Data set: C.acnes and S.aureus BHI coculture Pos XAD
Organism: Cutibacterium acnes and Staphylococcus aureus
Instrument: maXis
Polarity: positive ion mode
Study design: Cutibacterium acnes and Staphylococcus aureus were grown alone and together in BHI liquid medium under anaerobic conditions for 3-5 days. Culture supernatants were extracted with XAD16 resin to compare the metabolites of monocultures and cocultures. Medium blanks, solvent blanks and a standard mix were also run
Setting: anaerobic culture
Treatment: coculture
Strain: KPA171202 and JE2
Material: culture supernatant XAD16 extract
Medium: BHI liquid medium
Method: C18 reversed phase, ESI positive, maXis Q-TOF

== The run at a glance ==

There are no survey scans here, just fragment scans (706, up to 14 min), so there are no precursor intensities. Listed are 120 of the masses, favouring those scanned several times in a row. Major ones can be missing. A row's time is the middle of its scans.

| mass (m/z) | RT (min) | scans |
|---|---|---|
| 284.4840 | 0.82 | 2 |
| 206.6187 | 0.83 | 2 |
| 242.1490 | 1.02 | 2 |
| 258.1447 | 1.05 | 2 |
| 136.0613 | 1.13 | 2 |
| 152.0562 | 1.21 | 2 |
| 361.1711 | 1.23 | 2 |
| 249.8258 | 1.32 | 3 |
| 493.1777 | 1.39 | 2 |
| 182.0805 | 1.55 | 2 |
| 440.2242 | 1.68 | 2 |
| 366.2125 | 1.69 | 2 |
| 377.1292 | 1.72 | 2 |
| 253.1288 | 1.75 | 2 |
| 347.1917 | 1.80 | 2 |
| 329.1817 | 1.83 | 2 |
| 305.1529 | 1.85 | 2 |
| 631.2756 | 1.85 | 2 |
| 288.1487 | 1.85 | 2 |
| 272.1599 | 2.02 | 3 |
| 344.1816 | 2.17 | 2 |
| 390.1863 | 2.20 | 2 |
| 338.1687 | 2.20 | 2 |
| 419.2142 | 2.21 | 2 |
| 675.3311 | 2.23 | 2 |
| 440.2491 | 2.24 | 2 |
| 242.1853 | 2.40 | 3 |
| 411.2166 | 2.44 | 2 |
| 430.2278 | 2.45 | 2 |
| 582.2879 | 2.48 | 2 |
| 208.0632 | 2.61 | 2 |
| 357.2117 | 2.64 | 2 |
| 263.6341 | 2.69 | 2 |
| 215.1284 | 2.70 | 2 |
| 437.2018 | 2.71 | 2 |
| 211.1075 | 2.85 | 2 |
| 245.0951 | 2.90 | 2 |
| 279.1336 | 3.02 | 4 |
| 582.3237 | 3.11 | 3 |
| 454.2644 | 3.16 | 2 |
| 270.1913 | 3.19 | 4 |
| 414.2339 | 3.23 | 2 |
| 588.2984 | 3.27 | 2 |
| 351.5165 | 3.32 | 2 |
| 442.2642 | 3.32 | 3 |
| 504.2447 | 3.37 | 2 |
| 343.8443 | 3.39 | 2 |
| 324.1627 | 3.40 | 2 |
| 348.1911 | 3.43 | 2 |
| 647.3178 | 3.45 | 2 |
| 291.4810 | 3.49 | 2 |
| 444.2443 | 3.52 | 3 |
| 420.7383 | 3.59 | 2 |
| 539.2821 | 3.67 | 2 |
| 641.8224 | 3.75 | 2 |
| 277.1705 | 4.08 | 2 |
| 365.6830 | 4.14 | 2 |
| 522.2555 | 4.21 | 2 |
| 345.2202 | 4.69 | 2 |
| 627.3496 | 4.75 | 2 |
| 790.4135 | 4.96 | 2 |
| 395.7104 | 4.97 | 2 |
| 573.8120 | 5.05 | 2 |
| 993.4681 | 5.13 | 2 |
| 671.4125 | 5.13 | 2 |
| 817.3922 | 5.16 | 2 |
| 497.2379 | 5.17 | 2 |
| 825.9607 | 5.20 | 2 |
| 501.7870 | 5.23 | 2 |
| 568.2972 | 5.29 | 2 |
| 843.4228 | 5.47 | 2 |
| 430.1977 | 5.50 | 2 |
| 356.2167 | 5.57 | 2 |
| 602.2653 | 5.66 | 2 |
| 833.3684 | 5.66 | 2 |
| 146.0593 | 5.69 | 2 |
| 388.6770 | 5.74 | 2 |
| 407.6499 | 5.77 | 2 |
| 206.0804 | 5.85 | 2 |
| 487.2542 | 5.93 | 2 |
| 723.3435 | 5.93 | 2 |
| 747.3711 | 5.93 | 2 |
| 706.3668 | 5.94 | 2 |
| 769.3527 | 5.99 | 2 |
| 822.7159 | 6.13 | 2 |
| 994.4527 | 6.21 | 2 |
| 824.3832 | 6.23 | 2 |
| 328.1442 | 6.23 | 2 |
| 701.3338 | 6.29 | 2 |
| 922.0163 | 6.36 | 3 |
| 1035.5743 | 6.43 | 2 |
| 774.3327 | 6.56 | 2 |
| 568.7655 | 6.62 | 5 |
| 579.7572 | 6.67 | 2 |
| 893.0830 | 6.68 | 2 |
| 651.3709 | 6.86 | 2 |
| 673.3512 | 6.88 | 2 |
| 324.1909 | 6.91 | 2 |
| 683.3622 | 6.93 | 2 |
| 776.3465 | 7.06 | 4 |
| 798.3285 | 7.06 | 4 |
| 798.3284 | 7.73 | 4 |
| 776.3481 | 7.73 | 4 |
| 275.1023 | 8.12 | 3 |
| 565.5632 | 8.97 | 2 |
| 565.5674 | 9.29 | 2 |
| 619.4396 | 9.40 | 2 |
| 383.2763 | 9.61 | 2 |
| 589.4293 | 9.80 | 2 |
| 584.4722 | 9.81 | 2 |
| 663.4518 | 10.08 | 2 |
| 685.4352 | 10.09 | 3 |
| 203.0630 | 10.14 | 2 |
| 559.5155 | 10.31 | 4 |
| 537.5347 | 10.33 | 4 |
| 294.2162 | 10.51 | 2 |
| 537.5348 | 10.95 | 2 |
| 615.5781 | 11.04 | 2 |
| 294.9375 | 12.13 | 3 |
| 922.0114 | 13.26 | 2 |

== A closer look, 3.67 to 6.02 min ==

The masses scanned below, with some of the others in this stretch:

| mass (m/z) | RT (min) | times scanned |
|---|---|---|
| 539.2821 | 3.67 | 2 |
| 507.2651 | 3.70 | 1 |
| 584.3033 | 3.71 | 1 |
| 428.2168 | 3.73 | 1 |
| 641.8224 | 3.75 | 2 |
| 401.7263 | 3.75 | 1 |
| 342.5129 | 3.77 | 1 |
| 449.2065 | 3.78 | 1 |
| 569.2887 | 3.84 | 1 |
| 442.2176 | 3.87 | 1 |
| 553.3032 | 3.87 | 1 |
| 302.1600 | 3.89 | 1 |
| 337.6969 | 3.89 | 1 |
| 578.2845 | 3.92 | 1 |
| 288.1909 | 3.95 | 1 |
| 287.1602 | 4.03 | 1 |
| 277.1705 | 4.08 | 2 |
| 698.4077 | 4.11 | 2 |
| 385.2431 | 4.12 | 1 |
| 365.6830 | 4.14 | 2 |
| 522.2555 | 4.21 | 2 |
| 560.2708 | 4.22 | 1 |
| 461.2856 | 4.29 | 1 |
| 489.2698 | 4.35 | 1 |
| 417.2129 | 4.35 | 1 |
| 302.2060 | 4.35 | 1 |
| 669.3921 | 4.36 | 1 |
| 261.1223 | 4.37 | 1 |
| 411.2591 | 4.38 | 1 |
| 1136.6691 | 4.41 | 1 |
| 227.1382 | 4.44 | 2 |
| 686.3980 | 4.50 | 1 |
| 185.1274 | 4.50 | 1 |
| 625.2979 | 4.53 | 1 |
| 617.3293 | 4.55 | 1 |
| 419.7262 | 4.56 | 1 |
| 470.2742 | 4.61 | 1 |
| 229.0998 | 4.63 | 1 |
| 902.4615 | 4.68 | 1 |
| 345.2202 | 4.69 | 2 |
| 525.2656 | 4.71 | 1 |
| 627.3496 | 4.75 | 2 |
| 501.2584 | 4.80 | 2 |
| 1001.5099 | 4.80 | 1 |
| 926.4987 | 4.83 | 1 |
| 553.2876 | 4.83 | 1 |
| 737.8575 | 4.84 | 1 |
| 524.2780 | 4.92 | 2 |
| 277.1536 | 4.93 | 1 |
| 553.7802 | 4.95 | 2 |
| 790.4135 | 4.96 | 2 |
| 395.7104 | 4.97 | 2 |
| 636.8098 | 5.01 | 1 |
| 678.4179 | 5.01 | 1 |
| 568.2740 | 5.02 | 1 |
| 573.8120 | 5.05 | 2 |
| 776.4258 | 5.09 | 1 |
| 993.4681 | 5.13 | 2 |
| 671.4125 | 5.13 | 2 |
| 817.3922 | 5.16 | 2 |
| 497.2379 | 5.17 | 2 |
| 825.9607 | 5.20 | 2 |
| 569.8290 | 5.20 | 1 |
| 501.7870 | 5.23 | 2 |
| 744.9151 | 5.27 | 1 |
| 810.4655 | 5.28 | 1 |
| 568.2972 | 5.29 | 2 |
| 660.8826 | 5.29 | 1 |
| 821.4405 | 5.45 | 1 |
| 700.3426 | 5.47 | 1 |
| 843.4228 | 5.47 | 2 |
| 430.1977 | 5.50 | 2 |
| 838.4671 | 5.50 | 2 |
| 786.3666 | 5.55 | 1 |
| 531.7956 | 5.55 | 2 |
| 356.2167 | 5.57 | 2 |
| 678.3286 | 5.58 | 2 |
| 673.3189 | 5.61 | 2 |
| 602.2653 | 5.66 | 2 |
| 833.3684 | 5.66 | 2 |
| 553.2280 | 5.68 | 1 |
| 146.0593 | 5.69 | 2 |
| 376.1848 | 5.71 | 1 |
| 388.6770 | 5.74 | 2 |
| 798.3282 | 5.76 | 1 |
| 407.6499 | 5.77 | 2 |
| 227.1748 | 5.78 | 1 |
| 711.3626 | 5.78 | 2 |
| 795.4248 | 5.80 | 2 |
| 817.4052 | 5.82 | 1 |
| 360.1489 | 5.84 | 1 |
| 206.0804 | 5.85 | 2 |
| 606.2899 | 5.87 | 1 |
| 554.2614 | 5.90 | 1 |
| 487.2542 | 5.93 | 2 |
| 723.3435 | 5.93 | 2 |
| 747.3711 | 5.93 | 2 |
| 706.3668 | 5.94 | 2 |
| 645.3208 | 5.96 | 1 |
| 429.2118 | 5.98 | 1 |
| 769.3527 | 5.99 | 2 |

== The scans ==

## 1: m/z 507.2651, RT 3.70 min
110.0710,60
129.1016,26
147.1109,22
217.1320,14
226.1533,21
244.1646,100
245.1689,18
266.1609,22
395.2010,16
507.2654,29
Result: No formula scored well. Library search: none.

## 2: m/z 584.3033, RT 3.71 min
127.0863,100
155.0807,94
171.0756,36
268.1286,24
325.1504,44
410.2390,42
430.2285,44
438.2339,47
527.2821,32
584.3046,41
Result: Ion C25H42N7O9+, likely [M+H]+ of C25H41N7O9; structure open.
Assigned peaks: 584.3046 C25H42N7O9+ precursor | 527.2821 C23H39N6O8+ loss of C2H3NO | 438.2339 C20H32N5O6+ | 430.2285 C18H32N5O7+ | 325.1504 C14H21N4O5+ | 171.0756 C7H11N2O3+ | 155.0807 C7H11N2O2+ | 127.0863 C6H11N2O+

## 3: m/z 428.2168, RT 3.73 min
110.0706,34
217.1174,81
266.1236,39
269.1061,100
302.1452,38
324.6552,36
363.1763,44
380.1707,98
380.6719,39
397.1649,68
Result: Low-mass fragments fit 110.0706 C5H8N3+. Possible markers: 110.0706 (histidine immonium). No formula scored well. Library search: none.

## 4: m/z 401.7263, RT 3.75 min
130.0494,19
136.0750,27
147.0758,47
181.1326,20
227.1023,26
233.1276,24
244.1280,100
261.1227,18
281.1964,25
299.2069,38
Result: Low-mass fragments fit 147.0758 C5H11N2O3+, 130.0494 C5H8NO3+. No formula scored well. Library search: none.

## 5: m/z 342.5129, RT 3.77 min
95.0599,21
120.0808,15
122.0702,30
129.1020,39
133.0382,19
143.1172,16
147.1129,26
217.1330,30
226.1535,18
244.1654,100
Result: Low-mass fragments fit 122.0702 C6H8N3+, 120.0808 C8H10N+, 95.0599 C5H7N2+. Possible markers: 120.0808 (phenylalanine immonium). No formula scored well. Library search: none.

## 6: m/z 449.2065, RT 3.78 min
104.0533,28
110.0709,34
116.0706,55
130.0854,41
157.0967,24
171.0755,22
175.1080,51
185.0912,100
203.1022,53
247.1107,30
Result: Tentatively CSCCC(NC(=O)C(NC(=O)C(N)C(C)O)C(C)O)C(=O)N1CCCC1C(=O)O or a related isomer (C18H32N4O7S, [M+H]+).
Assigned peaks: 247.1107 C10H19N2O3S+ | 203.1022 C8H15N2O4+ | 185.0912 C8H13N2O3+ | 175.1080 C7H15N2O3+ | 171.0755 C7H11N2O3+ | 157.0967 C7H13N2O2+ | 130.0854 C6H12NO2+ | 116.0706 C5H10NO2+ | 110.0709 C5H8N3+ | 104.0533 C4H10NS+

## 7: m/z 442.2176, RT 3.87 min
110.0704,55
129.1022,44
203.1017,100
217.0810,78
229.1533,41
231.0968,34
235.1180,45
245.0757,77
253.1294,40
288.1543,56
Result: Low-mass fragments fit 129.1022 C6H13N2O+, 110.0704 C5H8N3+. Possible markers: 110.0704 (histidine immonium). Formula candidates: C20H32N3O8+ 0.14. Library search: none.

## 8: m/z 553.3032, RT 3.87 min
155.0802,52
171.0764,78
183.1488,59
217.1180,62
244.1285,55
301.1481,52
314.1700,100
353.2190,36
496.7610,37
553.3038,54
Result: No formula scored well. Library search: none.

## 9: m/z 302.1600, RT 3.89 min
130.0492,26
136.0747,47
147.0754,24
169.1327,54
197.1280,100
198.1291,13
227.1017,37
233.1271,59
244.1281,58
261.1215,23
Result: Low-mass fragments fit 130.0492 C5H8NO3+. No formula scored well. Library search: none.

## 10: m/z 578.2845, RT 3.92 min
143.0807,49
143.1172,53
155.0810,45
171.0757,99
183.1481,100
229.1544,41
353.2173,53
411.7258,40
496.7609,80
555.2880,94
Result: Ion C24H44N5O9S+, likely [M+H]+ of C24H43N5O9S; structure open. This scan alone may not settle the call.
Assigned peaks: 229.1544 C11H21N2O3+ | 183.1481 C10H19N2O+ | 171.0757 C7H11N2O3+ | 155.0810 C7H11N2O2+ | 143.1172 C7H15N2O+ | 143.0807 C6H11N2O2+

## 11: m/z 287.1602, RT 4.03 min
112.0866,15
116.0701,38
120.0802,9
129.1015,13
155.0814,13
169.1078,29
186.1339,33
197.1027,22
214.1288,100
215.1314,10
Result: Low-mass fragments fit 120.0802 C8H10N+, 116.0701 C5H10NO2+. No formula scored well. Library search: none.

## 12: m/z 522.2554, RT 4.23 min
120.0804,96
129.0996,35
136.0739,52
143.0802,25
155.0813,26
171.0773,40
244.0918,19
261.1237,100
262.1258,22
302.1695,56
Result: Ion C24H36N5O8+, likely [M+H]+ of C24H35N5O8; structure open.
Assigned peaks: 302.1695 C13H24N3O5+ | 261.1237 C14H17N2O3+ | 244.0918 C9H14N3O5+ | 155.0813 C7H11N2O2+ | 143.0802 C6H11N2O2+ | 136.0739 C6H8N4+• | 120.0804 C8H10N+

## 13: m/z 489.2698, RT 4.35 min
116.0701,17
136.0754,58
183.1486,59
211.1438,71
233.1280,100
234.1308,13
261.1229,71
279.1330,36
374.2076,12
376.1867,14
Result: Tentatively CC(C)CC(N)C(=O)N1CCCC1C(=O)NC(Cc1ccc(O)cc1)C(=O)N1CCCC1C(=O)O or a related isomer (C25H36N4O6, [M+H]+). Class: Polypeptides.
Assigned peaks: 376.1867 C19H26N3O5+ | 279.1330 C14H19N2O4+ | 261.1229 C14H17N2O3+ | 233.1280 C13H17N2O2+ | 211.1438 C11H19N2O2+ | 183.1486 C10H19N2O+ | 136.0754 C8H10NO+ | 116.0701 C5H10NO2+
Possible structures for C25H36N4O6 [M+H]+ (probability): CC(C)CC(N)C(=O)N1CCCC1C(=O)NC(Cc1ccc(O)cc1)C(=O)N1CCCC1C(=O)O: 34% | CCC(C)C(N)C(=O)N1CCCC1C(=O)NC(Cc1ccc(O)cc1)C(=O)N1CCCC1C(=O)O (in silico): 6% | other: 60%

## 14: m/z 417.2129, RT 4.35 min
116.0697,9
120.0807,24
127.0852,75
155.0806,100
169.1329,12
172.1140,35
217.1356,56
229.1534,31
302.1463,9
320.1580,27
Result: Low-mass fragments fit 120.0807 C8H10N+, 116.0697 C5H10NO2+. Possible markers: 120.0807 (phenylalanine immonium). No formula scored well. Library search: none.

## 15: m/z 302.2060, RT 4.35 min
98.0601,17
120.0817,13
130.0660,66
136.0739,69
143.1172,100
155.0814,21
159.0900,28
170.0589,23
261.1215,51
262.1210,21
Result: Ion formula C14H28N3O4+; adduct and structure open. This scan alone may not settle the call.

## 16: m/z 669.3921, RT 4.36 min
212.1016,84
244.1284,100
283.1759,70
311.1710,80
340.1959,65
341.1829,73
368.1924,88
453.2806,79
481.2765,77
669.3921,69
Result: No formula scored well. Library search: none.

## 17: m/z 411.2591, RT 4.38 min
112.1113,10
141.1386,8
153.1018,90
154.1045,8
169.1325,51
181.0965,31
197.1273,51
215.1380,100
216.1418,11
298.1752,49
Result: Ion C20H35N4O5+, likely [M+H]+ of C20H34N4O5; structure open.
Assigned peaks: 298.1752 C14H24N3O4+ | 215.1380 C10H19N2O3+ | 197.1273 C10H17N2O2+ | 181.0965 C9H13N2O2+ | 169.1325 C9H17N2O+ | 153.1018 C8H13N2O+ | 141.1386 C8H17N2+ | 112.1113 C7H14N+

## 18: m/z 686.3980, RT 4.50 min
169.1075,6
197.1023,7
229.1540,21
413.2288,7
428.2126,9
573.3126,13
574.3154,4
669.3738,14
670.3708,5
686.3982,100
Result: Tentatively CCC(C)C(NC(=O)C1CCCN1C(=O)C(Cc1ccccc1)NC(=O)C1CCCN1C(=O)CNC(=O)C(N)CCCNC(=N)N)C(=O)O or a related isomer (C33H51N9O7, [M+H]+). Class: Polypeptides.
Assigned peaks: 686.3982 C33H52N9O7+ precursor | 669.3738 C33H49N8O7+ loss of NH3 | 573.3126 C27H41N8O6+ | 229.1540 C11H21N2O3+ | 169.1075 C7H13N4O+

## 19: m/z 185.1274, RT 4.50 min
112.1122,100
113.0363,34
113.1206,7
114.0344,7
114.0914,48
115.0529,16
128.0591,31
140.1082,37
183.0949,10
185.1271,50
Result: Ion C9H17N2O2+, likely [M+H]+ of C9H16N2O2; structure open. This scan alone may not settle the call.
Assigned peaks: 185.1271 C9H17N2O2+ precursor | 114.0914 C6H12NO+ loss of C3H5NO | 112.1122 C7H14N+ loss of C2H3NO2
Possible structures for C9H16N2O2 [M+H]+ (probability): 3-methyl-6-(2-methylpropyl)piperazine-2,5-dione, CC(C)CC1NC(=O)C(C)NC1=O: 9% | 3-[(2S)-Butan-2-yl]-6-methylpiperazine-2,5-dione, CCC(C)C1NC(=O)C(C)NC1=O: 7% | other: 84%

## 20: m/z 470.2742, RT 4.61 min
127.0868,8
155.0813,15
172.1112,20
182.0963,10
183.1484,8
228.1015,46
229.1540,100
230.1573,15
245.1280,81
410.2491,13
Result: Low-mass fragments fit 172.1112 C12H14N+, 127.0868 C6H11N2O+. No formula scored well. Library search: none.

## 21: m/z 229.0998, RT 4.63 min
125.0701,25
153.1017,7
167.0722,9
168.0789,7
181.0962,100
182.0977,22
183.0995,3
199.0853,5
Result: Best ion formula, uncertain: C10H17N2O2S+. This spectrum alone may not be enough to confirm it.
Assigned peaks: 181.0962 C9H13N2O2+ loss of CH4S | 153.1017 C8H13N2O+ loss of C2H4OS | 125.0701 C6H9N2O+

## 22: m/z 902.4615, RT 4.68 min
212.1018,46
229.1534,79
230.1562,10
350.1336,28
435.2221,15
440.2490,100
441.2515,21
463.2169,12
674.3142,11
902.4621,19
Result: Tentatively CCC(C)C(NC(=O)C1CCCN1C(=O)C(CC(N)=O)NC(=O)C1CCCN1C(=O)C(NC(=O)C(CC(=O)O)NC(=O)C(CO)NC(=O)C(N)Cc1ccccc1)C(C)CC)C(=O)O or a related isomer (C42H63N9O13, [M+H]+). Class: Peptidomimetics.
Assigned peaks: 902.4621 C42H64N9O13+ precursor | 229.1534 C11H21N2O3+ | 212.1018 C9H14N3O3+
Possible structures for C42H63N9O13 [M+H]+ (probability): CCC(C)C(NC(=O)C1CCCN1C(=O)C(CC(N)=O)NC(=O)C1CCCN1C(=O)C(NC(=O)C(CC(=O)O)NC(=O)C(CO)NC(=O)C(N)Cc1ccccc1)C(C)CC)C(=O)O: 28% | other: 72%

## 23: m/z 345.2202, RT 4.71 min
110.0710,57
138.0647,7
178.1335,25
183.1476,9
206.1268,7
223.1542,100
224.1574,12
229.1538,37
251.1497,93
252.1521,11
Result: Probably not a sample metabolite as such: magnesium adduct ion, MgC13H34N2O5Na+.

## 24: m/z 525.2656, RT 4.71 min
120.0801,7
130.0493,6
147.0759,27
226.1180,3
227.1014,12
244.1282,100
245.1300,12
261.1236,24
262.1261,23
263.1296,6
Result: Best ion formula, uncertain: C23H37N6O8+.
Assigned peaks: 261.1236 C14H17N2O3+ | 244.1282 C10H18N3O4+ | 227.1014 C10H15N2O4+ | 147.0759 C5H11N2O3+ | 130.0493 C5H8NO3+ | 120.0801 C8H10N+

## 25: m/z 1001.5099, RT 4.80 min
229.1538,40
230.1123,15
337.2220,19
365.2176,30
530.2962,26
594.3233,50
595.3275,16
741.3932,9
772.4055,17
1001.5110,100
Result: Tentatively CCC(C)C(NC(=O)C1CCCN1C(=O)CNC(=O)C1CCCN1C(=O)C(Cc1ccccc1)NC(=O)C1CCCN1C(=O)C(N)Cc1ccc(O)cc1)C(=O)N1CCCC1C(=O)NC(CC(N)=O)C(=O)O or a related isomer (C50H68N10O12, [M+H]+). Class: Carboxylic acids and derivatives.
Assigned peaks: 1001.5110 C50H69N10O12+ precursor | 230.1123 C9H16N3O4+ | 229.1538 C11H21N2O3+
Possible structures for C50H68N10O12 [M+H]+ (probability): CCC(C)C(NC(=O)C1CCCN1C(=O)CNC(=O)C1CCCN1C(=O)C(Cc1ccccc1)NC(=O)C1CCCN1C(=O)C(N)Cc1ccc(O)cc1)C(=O)N1CCCC1C(=O)NC(CC(N)=O)C(=O)O: 38% | other: 62%

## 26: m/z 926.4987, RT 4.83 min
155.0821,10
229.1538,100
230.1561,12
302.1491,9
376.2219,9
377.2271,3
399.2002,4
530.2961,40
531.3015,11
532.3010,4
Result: Ion C45H68N9O12+, likely [M+H]+ of C45H67N9O12; structure open.
Assigned peaks: 302.1491 C16H20N3O3+ | 229.1538 C11H21N2O3+

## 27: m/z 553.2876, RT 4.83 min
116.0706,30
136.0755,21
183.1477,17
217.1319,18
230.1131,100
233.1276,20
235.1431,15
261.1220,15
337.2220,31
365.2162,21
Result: Low-mass fragments fit 136.0755 C8H10NO+, 116.0706 C5H10NO2+. Possible markers: 136.0755 (tyrosine immonium). No formula scored well. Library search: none.

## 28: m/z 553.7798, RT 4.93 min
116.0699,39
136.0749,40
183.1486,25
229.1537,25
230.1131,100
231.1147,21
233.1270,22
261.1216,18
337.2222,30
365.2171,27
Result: Low-mass fragments fit 116.0699 C5H10NO2+. No formula scored well. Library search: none.

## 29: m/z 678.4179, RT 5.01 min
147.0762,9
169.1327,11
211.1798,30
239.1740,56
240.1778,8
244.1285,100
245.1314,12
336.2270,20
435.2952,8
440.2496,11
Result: Best ion formula, uncertain: C33H56N7O8+.
Assigned peaks: 440.2496 C20H34N5O6+ | 336.2270 C18H30N3O3+ | 239.1740 C13H23N2O2+ | 211.1798 C12H23N2O+ | 169.1327 C9H17N2O+ | 147.0762 C5H11N2O3+

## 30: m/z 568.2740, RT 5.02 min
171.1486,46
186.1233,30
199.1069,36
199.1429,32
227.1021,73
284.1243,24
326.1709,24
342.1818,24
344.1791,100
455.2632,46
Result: No formula scored well. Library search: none.

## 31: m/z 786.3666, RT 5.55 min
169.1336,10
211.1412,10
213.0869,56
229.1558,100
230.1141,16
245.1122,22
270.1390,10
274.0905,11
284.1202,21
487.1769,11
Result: Low-mass fragments fit 169.1336 C9H17N2O+. No formula scored well. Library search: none.

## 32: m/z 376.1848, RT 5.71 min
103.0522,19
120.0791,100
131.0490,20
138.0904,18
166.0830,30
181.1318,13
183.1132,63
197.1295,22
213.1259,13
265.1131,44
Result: Best ion formula, uncertain: C19H26N3O5+.

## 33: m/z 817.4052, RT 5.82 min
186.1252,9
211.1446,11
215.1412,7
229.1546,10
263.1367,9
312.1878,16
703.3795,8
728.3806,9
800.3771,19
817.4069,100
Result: Ion C36H58N8NaO12+, likely [M+Na]+ of C36H58N8O12; structure open. This ion alone may not settle the call.
Assigned peaks: 817.4069 C36H58N8NaO12+ precursor | 800.3771 C36H55N7NaO12+ loss of NH3 | 186.1252 C11H17NNa+

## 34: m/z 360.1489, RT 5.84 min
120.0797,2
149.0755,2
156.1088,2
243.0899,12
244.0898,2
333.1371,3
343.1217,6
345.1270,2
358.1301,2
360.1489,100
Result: Ion C25H18N3+, likely [M+H]+ of C25H17N3; structure open. This scan alone may not settle the call.
Assigned peaks: 360.1489 C25H18N3+ precursor | 343.1217 C25H15N2+ loss of NH3 | 333.1371 C24H17N2+ loss of HCN | 243.0899 C17H11N2+
Possible structures for C25H17N3 [M+H]+ (probability): Turbomycin A, C1=Nc2ccccc2C1=C(c1c[nH]c2ccccc12)c1c[nH]c2ccccc12: 23% | 2,3-bis(1H-indol-3-yl)quinoline, c1ccc2nc(-c3c[nH]c4ccccc34)c(-c3c[nH]c4ccccc34)cc2c1: 4% | 2-[bis(1H-indol-2-yl)methylidene]indole, C1=c2ccccc2=NC1=C(c1cc2ccccc2[nH]1)c1cc2ccccc2[nH]1: 4% | other: 69%

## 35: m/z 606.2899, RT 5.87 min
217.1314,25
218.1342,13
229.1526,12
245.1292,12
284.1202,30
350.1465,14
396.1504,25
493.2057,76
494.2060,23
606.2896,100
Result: Ion C30H41N5NaO7+, likely [M+Na]+ of C30H41N5O7; structure open. This ion alone may not settle the call.

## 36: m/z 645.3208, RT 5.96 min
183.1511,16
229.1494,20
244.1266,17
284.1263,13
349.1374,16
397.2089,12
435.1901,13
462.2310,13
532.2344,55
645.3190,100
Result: Ion C29H46N6NaO9+, likely [M+Na]+ of C29H46N6O9; structure open. This scan alone may not settle the call.
Assigned peaks: 645.3190 C29H46N6NaO9+ precursor | 532.2344 C23H35N5NaO8+ | 244.1266 C8H19N3NaO4+

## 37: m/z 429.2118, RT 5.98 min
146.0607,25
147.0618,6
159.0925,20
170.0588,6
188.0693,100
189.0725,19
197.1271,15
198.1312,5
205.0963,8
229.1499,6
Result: Ion C22H29N4O5+, likely [M+H]+ of C22H28N4O5; structure open.
Assigned peaks: 205.0963 C11H13N2O2+ | 197.1271 C10H17N2O2+ | 188.0693 C11H10NO2+ | 170.0588 C11H8NO+

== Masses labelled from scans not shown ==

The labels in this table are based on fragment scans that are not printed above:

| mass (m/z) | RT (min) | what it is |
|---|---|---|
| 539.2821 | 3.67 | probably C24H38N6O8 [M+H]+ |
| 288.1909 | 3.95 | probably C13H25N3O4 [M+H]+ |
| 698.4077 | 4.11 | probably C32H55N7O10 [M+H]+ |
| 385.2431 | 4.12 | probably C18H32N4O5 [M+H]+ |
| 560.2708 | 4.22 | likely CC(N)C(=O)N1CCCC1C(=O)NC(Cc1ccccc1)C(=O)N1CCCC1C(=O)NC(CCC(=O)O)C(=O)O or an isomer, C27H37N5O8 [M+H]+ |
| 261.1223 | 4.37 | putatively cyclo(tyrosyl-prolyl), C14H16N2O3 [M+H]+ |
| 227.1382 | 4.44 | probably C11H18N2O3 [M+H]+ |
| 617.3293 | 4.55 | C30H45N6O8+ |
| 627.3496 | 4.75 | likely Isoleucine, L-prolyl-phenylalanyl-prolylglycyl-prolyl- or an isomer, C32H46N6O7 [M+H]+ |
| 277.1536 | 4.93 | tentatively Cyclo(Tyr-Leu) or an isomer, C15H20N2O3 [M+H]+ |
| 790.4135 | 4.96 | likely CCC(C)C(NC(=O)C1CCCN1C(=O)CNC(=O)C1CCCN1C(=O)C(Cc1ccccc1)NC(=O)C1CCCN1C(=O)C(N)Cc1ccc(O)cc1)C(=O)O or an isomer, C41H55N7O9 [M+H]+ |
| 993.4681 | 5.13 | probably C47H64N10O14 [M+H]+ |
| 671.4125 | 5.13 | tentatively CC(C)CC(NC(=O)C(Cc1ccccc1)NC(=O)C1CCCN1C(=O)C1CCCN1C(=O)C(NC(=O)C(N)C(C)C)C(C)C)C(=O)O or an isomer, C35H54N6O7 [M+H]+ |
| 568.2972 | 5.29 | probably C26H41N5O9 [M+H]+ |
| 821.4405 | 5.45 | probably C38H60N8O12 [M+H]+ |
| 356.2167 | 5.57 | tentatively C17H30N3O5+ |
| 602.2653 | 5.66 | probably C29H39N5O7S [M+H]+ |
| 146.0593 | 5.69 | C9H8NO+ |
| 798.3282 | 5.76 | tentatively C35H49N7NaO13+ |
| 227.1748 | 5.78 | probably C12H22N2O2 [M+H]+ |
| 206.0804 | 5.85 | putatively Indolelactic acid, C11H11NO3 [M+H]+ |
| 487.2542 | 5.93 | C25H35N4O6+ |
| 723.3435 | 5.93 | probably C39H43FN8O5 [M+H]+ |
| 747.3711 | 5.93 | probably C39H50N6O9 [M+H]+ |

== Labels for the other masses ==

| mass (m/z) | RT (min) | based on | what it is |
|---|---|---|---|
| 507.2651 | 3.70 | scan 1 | unknown |
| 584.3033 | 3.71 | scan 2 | probably C25H41N7O9 [M+H]+ |
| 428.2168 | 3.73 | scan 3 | unknown |
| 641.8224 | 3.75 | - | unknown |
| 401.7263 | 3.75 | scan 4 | unknown |
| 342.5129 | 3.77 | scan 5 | unknown |
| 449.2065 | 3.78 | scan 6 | tentatively CSCCC(NC(=O)C(NC(=O)C(N)C(C)O)C(C)O)C(=O)N1CCCC1C(=O)O or an isomer, C18H32N4O7S [M+H]+ |
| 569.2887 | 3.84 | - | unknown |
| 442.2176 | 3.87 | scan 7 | unknown |
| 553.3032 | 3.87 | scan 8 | unknown |
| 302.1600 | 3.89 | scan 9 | unknown |
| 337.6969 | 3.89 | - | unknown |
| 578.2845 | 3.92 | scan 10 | probably C24H43N5O9S [M+H]+ |
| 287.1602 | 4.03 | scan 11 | unknown |
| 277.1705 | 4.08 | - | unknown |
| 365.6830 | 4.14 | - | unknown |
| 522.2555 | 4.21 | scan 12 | probably C24H35N5O8 [M+H]+ |
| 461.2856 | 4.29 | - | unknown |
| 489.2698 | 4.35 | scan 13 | tentatively CC(C)CC(N)C(=O)N1CCCC1C(=O)NC(Cc1ccc(O)cc1)C(=O)N1CCCC1C(=O)O or an isomer, C25H36N4O6 [M+H]+ |
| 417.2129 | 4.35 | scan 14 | unknown |
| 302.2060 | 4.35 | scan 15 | probably C14H28N3O4+ |
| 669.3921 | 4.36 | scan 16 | unknown |
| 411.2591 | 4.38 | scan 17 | probably C20H34N4O5 [M+H]+ |
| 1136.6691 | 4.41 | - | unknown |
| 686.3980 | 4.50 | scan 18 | tentatively CCC(C)C(NC(=O)C1CCCN1C(=O)C(Cc1ccccc1)NC(=O)C1CCCN1C(=O)CNC(=O)C(N)CCCNC(=N)N)C(=O)O or an isomer, C33H51N9O7 [M+H]+ |
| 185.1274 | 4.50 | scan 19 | probably C9H16N2O2 [M+H]+ |
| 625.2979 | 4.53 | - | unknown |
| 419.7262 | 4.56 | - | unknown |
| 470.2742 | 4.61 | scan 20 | unknown |
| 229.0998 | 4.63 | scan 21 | tentatively C10H17N2O2S+ |
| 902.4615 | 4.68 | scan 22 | tentatively CCC(C)C(NC(=O)C1CCCN1C(=O)C(CC(N)=O)NC(=O)C1CCCN1C(=O)C(NC(=O)C(CC(=O)O)NC(=O)C(CO)NC(=O)C(N)Cc1ccccc1)C(C)CC)C(=O)O or an isomer, C42H63N9O13 [M+H]+ |
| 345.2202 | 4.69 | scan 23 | probably a magnesium adduct ion |
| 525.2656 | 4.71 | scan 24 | tentatively C23H37N6O8+ |
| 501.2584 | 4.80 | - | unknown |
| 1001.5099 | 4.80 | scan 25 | tentatively CCC(C)C(NC(=O)C1CCCN1C(=O)CNC(=O)C1CCCN1C(=O)C(Cc1ccccc1)NC(=O)C1CCCN1C(=O)C(N)Cc1ccc(O)cc1)C(=O)N1CCCC1C(=O)NC(CC(N)=O)C(=O)O or an isomer, C50H68N10O12 [M+H]+ |
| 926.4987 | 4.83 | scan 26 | probably C45H67N9O12 [M+H]+ |
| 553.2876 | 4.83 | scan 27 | unknown |
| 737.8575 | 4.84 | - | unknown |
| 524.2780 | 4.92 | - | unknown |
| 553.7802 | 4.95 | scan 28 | unknown |
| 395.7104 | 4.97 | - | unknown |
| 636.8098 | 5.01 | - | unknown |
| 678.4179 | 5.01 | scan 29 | tentatively C33H56N7O8+ |
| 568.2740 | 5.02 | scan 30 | unknown |
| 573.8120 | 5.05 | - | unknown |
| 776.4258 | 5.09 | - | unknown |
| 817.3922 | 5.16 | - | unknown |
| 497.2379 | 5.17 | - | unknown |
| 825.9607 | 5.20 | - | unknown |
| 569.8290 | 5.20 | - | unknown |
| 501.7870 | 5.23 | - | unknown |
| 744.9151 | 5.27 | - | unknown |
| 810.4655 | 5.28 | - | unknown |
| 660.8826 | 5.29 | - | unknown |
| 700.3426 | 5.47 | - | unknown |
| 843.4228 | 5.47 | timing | probably [M+Na]+ of the molecule that gives 821.4405 (C38H60N8O12) |
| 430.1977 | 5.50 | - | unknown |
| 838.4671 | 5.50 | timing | probably [M+NH4]+ of the molecule that gives 821.4405 (C38H60N8O12) |
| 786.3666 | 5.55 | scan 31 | unknown |
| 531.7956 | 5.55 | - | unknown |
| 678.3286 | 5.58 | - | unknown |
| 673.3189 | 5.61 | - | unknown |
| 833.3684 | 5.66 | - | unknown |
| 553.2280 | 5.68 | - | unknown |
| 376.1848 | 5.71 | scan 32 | tentatively C19H26N3O5+ |
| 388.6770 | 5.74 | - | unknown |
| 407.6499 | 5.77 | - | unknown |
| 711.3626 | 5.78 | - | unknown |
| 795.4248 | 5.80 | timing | probably [M+H]+ of the molecule that gives 817.4052 (C36H58N8O12) |
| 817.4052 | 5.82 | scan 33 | probably C36H58N8O12 [M+Na]+ |
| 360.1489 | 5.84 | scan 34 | probably C25H17N3 [M+H]+ |
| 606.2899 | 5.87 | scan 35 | probably C30H41N5O7 [M+Na]+ |
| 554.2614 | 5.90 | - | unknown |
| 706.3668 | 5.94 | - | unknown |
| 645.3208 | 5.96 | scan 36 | probably C29H46N6O9 [M+Na]+ |
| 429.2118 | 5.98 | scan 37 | probably C22H28N4O5 [M+H]+ |
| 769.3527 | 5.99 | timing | probably [M+Na]+ of the molecule that gives 747.3711 (C39H50N6O9) |

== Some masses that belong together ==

- At 5.45 min, 3 masses probably come from one molecule, C38H60N8O12: 821.4405 [M+H]+, 843.4228 [M+Na]+ and 838.4671 [M+NH4]+.
- At 5.82 min, 2 masses probably come from one molecule, C36H58N8O12: 817.4052 [M+Na]+ and 795.4248 [M+H]+.
- At 5.93 min, 2 masses probably come from one molecule, C39H50N6O9: 747.3711 [M+H]+ and 769.3527 [M+Na]+.